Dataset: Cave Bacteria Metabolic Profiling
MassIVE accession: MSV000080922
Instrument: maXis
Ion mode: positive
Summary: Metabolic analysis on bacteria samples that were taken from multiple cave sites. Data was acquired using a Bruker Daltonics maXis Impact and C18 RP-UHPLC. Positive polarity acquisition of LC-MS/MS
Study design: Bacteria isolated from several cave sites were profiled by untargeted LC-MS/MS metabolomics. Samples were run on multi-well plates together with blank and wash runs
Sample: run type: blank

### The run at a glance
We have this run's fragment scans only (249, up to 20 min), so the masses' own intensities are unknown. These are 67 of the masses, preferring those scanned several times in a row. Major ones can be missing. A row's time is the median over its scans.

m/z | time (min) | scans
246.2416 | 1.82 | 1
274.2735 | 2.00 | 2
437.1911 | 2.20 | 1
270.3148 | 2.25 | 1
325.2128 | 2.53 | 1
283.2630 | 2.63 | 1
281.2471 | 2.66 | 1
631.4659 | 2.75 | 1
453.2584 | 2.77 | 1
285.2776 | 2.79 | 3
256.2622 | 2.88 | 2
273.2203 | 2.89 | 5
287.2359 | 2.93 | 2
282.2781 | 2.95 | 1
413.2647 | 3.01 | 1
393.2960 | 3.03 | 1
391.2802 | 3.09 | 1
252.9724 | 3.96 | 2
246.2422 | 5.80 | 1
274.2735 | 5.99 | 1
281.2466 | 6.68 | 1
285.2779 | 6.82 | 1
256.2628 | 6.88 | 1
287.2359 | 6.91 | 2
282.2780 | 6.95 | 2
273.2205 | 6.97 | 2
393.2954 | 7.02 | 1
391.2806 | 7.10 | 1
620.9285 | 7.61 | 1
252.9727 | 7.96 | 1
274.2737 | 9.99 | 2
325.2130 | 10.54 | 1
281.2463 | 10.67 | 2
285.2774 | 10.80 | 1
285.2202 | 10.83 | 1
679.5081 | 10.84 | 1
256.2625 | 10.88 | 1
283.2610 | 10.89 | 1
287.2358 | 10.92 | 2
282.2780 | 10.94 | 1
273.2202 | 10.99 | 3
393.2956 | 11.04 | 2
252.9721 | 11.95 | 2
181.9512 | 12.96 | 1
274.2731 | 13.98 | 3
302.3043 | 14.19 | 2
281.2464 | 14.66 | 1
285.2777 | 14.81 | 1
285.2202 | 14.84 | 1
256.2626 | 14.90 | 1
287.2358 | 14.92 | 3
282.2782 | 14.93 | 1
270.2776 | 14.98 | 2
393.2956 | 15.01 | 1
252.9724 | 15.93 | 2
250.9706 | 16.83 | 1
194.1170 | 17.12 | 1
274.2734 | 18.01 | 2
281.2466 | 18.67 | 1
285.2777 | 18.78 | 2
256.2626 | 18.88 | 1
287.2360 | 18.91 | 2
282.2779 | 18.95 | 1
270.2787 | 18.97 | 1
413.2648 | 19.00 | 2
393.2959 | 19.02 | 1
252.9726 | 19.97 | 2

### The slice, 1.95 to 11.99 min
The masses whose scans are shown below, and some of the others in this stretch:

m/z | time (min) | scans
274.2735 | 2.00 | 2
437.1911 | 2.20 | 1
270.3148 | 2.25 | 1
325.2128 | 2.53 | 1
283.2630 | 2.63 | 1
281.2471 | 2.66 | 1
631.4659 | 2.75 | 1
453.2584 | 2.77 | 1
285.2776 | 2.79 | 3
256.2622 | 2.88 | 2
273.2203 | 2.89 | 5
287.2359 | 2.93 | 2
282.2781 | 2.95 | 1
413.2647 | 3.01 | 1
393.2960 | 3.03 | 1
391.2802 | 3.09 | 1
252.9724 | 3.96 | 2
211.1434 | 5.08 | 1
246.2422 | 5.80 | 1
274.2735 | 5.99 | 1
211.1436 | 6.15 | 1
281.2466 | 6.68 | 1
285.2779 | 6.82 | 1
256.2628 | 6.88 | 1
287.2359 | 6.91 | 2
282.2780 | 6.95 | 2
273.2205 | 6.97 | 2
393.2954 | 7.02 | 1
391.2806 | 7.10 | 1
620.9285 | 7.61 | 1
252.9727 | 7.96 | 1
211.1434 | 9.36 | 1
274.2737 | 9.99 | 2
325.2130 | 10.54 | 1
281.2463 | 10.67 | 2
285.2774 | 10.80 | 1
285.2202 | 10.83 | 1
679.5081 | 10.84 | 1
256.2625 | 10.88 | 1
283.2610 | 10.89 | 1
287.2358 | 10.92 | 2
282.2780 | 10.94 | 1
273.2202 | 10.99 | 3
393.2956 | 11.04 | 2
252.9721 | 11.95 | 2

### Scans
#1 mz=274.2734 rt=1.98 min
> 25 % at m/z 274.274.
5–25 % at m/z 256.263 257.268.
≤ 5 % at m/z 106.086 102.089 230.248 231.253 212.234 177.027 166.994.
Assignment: C16H36NO2+; most likely C16H35NO2 as [M+H]+. No structure assigned. Confidence 0.89.
Assigned peaks: 106.086 C4H12NO2+ | 230.248 C14H32NO+ | 256.263 C16H34NO+ | 274.274 precursor

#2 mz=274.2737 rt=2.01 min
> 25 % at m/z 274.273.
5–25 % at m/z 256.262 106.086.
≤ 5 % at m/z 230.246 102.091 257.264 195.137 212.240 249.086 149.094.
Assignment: Best ion formula, uncertain: C16H36NO2+. Confidence 0.85.
Assigned peaks: 102.091 C5H12NO+ | 106.086 C4H12NO2+ | 212.240 C14H30N+ | 230.246 C14H32NO+ | 256.262 C16H34NO+ | 274.273 precursor
Structure candidates, most likely first: Palmitic acid, CCCCCCCCCCCCCCCC(=O)O as [M+NH4]+, p=24% | Lauryldiethanolamine, CCCCCCCCCCCCN(CCO)CCO as [M+H]+, p=7% | none of these, p=69%

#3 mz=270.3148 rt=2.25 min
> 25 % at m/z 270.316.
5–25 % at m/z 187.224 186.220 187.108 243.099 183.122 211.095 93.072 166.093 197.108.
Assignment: Best ion formula, uncertain: C18H40N+.

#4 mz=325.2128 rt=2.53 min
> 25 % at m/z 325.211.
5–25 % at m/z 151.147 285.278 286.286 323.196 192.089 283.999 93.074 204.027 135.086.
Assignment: Composition C20H30NaO2+; not identified further. Another ion of the same compound would help confirm this.

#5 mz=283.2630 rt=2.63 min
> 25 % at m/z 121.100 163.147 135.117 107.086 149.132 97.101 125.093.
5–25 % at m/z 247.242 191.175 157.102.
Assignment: Composition C18H35O2+; not identified further. This scan alone may not settle the call. Confidence 0.97.
Assigned peaks: 97.101 C7H13+ | 107.086 C8H11+ | 121.100 C9H13+ | 135.117 C10H15+ | 149.132 C11H17+ | 247.242 C18H31+

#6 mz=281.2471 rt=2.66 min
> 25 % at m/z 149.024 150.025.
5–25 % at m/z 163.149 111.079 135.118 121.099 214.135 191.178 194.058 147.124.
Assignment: Low-mass fragments fit 135.118 C10H15+.

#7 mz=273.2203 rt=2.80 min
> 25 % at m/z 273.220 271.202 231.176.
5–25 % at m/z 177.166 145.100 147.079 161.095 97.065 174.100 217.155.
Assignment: Best ion formula, uncertain: C19H29O+. This scan alone may not settle the call.

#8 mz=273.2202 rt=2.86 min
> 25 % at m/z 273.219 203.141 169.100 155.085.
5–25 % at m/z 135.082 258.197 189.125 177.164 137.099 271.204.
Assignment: Composition C19H29O+; not identified further. This scan alone may not settle the call. Confidence 0.97.
Assigned peaks: 135.082 C9H11O+ | 177.164 C13H21+ | 203.141 C14H19O+ | 273.219 precursor

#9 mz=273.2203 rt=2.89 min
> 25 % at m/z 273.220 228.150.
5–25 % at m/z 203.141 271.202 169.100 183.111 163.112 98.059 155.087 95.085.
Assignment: Best ion formula, uncertain: C19H29O+.

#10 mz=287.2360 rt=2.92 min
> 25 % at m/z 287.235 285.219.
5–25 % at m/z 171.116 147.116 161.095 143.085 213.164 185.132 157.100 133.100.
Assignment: Composition C20H31O+; not identified further. Confidence 1.00.
Assigned peaks: 133.100 C10H13+ | 143.085 C11H11+ | 147.116 C11H15+ | 157.100 C12H13+ | 161.095 C11H13O+ | 171.116 C13H15+ | 185.132 C14H17+ | 213.164 C16H21+ | 287.235 precursor

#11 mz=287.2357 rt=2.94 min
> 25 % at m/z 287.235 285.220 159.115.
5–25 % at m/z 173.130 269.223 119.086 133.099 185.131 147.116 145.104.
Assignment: Composition C20H31O+; not identified further. Confidence 1.00.
Assigned peaks: 119.086 C9H11+ | 133.099 C10H13+ | 147.116 C11H15+ | 159.115 C12H15+ | 185.131 C14H17+ | 287.235 precursor

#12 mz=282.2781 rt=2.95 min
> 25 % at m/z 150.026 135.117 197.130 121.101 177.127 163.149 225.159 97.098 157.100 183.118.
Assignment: Best ion formula, uncertain: C18H36NO+. This scan alone may not settle the call. Some main peaks are unassigned, so the spectrum may be mixed.

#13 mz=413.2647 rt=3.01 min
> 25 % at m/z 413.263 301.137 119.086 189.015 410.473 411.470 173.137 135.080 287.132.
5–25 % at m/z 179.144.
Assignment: Best ion formula, uncertain: C24H38NaO4+. This scan alone may not settle the call.

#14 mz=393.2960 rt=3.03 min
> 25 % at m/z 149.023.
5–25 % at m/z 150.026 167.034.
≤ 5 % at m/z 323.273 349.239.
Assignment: Best ion formula, uncertain: C22H42NaO4+. This scan alone may not settle the call.

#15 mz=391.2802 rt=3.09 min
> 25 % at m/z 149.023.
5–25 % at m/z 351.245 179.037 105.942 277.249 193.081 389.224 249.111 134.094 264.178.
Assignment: Best ion formula, uncertain: C24H39O4+. This scan alone may not settle the call. Confidence 0.86.
Assigned peaks: 149.023 C8H5O3+ | 249.111 C14H17O4+

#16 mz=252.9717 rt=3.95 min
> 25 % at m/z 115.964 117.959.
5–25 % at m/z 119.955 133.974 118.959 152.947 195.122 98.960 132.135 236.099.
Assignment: Likely inorganic or metal-containing ion. This scan alone may not settle the call. Confidence 0.71.

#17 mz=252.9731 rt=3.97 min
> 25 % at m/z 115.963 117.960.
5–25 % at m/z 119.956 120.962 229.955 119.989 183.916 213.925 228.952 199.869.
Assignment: Likely inorganic or metal-containing ion. This scan alone may not settle the call. Confidence 0.78.

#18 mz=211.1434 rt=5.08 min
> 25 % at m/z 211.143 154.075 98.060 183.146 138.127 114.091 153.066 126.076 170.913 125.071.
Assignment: [M+H]+ of C11H18N2O2; a weak lead is Cyclo(proline-leucine), CC(C)CC1NC(=O)C2CCCN2C1=O or something close to it.

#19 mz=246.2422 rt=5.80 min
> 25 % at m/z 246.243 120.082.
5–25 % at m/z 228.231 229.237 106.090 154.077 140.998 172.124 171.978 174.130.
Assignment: Best ion formula, uncertain: C14H32NO2+.

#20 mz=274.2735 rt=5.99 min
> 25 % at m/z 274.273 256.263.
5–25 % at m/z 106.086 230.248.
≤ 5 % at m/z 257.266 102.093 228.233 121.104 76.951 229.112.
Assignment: C16H36NO2+; most likely C16H35NO2 as [M+H]+. No structure assigned. Confidence 0.79.
Assigned peaks: 102.093 C5H12NO+ | 106.086 C4H12NO2+ | 228.233 C14H30NO+ | 230.248 C14H32NO+ | 256.263 C16H34NO+ | 274.273 precursor
Structure candidates, most likely first: Palmitic acid, CCCCCCCCCCCCCCCC(=O)O as [M+NH4]+, p=6% | Lauryldiethanolamine, CCCCCCCCCCCCN(CCO)CCO as [M+H]+, p=4% | none of these, p=90%

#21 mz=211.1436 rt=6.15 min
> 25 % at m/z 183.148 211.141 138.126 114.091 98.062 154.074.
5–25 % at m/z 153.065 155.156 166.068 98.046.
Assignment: Precursor loses CO to 183.148. Ranked ion formulas (unconfirmed): C11H19N2O2+ 0.79. Top candidate: [M+H]+ of C11H18N2O2. Assuming C11H19N2O2+: assigned ions: 183.148 C10H19N2O+, 155.156 C9H19N2+, 153.065 C7H9N2O2+, 138.126 C9H16N+, 114.091 C6H12NO+, 98.062 C5H8NO+.

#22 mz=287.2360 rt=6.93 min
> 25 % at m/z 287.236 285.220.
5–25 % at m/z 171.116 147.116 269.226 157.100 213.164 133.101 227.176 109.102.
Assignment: Composition C20H31O+; not identified further. Confidence 1.00.
Assigned peaks: 109.102 C8H13+ | 133.101 C10H13+ | 147.116 C11H15+ | 157.100 C12H13+ | 171.116 C13H15+ | 213.164 C16H21+ | 269.226 C20H29+ | 287.236 precursor

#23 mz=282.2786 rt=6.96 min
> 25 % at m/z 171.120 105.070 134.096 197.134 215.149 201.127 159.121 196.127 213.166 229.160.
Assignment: Best ion formula, uncertain: C18H36NO+. This scan alone may not settle the call. Some main peaks are unassigned, so the spectrum may be mixed.

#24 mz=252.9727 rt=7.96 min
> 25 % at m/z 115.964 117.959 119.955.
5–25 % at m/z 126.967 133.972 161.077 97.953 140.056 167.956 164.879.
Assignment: Likely inorganic or metal-containing ion. This scan alone may not settle the call. Confidence 0.78.

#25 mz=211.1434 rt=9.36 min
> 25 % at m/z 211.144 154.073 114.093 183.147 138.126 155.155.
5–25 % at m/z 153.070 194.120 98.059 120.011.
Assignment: [M+H]+ of C11H18N2O2; a weak lead is Cyclo(proline-leucine), CC(C)CC1NC(=O)C2CCCN2C1=O or something close to it.

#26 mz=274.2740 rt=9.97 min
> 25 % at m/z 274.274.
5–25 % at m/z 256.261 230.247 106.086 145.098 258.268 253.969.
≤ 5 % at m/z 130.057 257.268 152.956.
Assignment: Best ion formula, uncertain: C16H36NO2+.

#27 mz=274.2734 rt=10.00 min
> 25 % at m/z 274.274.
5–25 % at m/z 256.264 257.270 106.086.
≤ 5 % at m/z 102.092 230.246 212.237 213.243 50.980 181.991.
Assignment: C16H36NO2+; most likely C16H35NO2 as [M+H]+. No structure assigned. Confidence 0.79.
Assigned peaks: 102.092 C5H12NO+ | 106.086 C4H12NO2+ | 212.237 C14H30N+ | 230.246 C14H32NO+ | 256.264 C16H34NO+ | 274.274 precursor
Structure candidates, most likely first: Palmitic acid, CCCCCCCCCCCCCCCC(=O)O as [M+NH4]+, p=19% | Lauryldiethanolamine, CCCCCCCCCCCCN(CCO)CCO as [M+H]+, p=7% | none of these, p=74%

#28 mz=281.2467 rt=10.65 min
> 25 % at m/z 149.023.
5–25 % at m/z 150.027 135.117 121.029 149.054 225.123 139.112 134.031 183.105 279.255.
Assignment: No confident match or formula.

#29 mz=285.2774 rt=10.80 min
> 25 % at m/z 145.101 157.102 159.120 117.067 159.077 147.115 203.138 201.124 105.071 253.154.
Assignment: Best ion formula, uncertain: C18H37O2+. This scan alone may not settle the call.

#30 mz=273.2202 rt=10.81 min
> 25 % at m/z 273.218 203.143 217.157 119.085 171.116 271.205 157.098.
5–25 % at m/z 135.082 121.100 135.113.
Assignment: Precursor loses C4H8 to 217.157. Ranked ion formulas (unconfirmed): C19H29O+ 0.59. Assuming C19H29O+: peaks explained: 217.157 C15H21O+, 203.143 C14H19O+, 171.116 C13H15+, 135.082 C9H11O+, 121.100 C9H13+, 119.085 C9H11+.

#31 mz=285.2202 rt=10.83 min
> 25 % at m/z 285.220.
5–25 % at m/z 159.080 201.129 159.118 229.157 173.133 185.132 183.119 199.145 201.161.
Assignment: Best ion formula, uncertain: C20H29O+. Confidence 0.85.
Assigned peaks: 159.080 C11H11O+ | 159.118 C12H15+ | 173.133 C13H17+ | 183.119 C14H15+ | 185.132 C14H17+ | 201.129 C14H17O+ | 229.157 C16H21O+ | 285.220 precursor
Structure candidates for C20H28O [M+H]+, most likely first: 3,4-didehydro retinol, CC(C=CC1=C(C)C=CCC1(C)C)=CC=CC(C)=CCO, p=9% | Dehydroabietal, CC(C)c1ccc2c(c1)CCC1C(C)(C=O)CCCC21C, p=4% | none of these, p=87%

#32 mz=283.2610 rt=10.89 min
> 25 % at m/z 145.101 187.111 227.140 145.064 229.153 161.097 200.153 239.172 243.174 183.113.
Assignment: Best ion formula, uncertain: C18H35O2+. This scan alone may not settle the call. Some main peaks are unassigned, so the spectrum may be mixed.

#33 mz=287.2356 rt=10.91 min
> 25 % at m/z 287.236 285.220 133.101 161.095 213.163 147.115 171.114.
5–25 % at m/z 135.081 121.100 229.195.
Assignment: Composition C20H31O+; not identified further. Confidence 1.00.
Assigned peaks: 121.100 C9H13+ | 133.101 C10H13+ | 135.081 C9H11O+ | 147.115 C11H15+ | 161.095 C11H13O+ | 213.163 C16H21+ | 229.195 C17H25+ | 287.236 precursor

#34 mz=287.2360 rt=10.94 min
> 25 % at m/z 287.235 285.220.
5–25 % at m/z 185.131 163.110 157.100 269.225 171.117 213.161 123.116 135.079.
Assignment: Composition C20H31O+; not identified further. Confidence 0.98.
Assigned peaks: 123.116 C9H15+ | 135.079 C9H11O+ | 157.100 C12H13+ | 163.110 C11H15O+ | 171.117 C13H15+ | 185.131 C14H17+ | 269.225 C20H29+ | 287.235 precursor
Structure candidates for C20H30O [M+H]+, most likely first: CC(=O)C1=C2CC(C)=CC3C(C(C)C)CCC3(C)C2CC1, p=14% | none of these, p=86%

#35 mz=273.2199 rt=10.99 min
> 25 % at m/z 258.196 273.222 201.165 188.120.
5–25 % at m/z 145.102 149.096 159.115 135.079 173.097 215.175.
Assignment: Best ion formula, uncertain: C19H29O+. Confidence 0.54.
Assigned peaks: 135.079 C9H11O+ | 145.102 C11H13+ | 149.096 C10H13O+ | 159.115 C12H15+ | 173.097 C12H13O+ | 201.165 C15H21+ | 273.222 precursor

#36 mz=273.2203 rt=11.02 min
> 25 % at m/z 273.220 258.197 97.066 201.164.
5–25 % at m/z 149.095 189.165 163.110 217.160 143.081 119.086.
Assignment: Best ion formula, uncertain: C19H29O+. Confidence 0.90.
Assigned peaks: 97.066 C6H9O+ | 119.086 C9H11+ | 149.095 C10H13O+ | 189.165 C14H21+ | 201.164 C15H21+ | 217.160 C15H21O+ | 273.220 precursor

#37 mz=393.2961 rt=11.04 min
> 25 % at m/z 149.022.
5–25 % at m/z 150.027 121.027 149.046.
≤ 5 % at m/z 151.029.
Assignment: C22H42NaO4+; most likely C22H42O4 as [M+Na]+. No structure assigned. This scan alone may not settle the call. Confidence 0.76.
Structure candidates for C22H42O4 [M+Na]+, most likely first: Dioctyl adipate, CCCCCCCCOC(=O)CCCCC(=O)OCCCCCCCC, p=16% | none of these, p=84%

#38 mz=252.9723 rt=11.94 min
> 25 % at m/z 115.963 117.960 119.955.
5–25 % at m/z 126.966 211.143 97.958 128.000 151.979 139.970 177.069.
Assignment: Likely inorganic or metal-containing ion. This scan alone may not settle the call. Confidence 0.74.

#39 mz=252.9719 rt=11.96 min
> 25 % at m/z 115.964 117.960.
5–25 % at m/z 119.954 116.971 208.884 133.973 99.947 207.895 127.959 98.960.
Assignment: Likely inorganic or metal-containing ion. This scan alone may not settle the call. Confidence 0.74.

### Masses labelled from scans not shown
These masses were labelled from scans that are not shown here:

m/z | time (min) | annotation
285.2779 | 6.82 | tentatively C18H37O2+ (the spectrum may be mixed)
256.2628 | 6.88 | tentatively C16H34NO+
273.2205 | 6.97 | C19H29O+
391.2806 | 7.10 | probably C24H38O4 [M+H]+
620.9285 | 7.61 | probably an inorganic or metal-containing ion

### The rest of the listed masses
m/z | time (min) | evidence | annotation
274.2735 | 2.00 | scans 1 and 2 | probably C16H35NO2 [M+H]+
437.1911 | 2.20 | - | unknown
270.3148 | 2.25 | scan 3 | tentatively C18H40N+
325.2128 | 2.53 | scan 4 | probably C20H30NaO2+
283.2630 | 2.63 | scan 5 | probably C18H35O2+
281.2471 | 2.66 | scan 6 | unknown
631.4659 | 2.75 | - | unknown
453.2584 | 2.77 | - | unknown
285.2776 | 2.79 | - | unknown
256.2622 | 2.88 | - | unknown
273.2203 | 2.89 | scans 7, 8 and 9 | tentatively C19H29O+
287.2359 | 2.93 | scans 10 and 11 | C20H31O+
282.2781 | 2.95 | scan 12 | tentatively C18H36NO+ (the spectrum may be mixed)
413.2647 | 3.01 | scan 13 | tentatively C24H38NaO4+
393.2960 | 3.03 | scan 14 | tentatively C22H42NaO4+
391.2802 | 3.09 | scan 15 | tentatively C24H39O4+
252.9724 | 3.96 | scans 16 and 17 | probably an inorganic or metal-containing ion
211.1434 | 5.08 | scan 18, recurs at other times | tentatively Cyclo(proline-leucine) or an isomer, C11H18N2O2 [M+H]+ (perhaps background, or a peak's tail)
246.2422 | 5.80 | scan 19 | tentatively C14H32NO2+
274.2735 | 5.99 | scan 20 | probably C16H35NO2 [M+H]+
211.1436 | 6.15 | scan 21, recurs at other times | unknown (perhaps background, or a peak's tail)
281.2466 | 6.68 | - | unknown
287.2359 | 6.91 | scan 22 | C20H31O+
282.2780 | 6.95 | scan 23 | tentatively C18H36NO+ (the spectrum may be mixed)
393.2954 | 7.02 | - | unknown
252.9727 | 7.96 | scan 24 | probably an inorganic or metal-containing ion
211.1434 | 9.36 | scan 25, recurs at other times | tentatively Cyclo(proline-leucine) or an isomer, C11H18N2O2 [M+H]+ (perhaps background, or a peak's tail)
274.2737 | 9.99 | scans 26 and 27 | probably C16H35NO2 [M+H]+
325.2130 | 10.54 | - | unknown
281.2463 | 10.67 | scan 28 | unknown
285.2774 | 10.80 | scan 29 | tentatively C18H37O2+
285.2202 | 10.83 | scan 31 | tentatively C20H29O+
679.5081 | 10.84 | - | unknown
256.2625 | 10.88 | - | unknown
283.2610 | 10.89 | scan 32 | tentatively C18H35O2+ (the spectrum may be mixed)
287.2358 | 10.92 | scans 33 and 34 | C20H31O+
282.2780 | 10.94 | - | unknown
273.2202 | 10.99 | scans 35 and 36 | tentatively C19H29O+
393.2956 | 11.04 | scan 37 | probably C22H42O4 [M+Na]+
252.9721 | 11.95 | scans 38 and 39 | probably an inorganic or metal-containing ion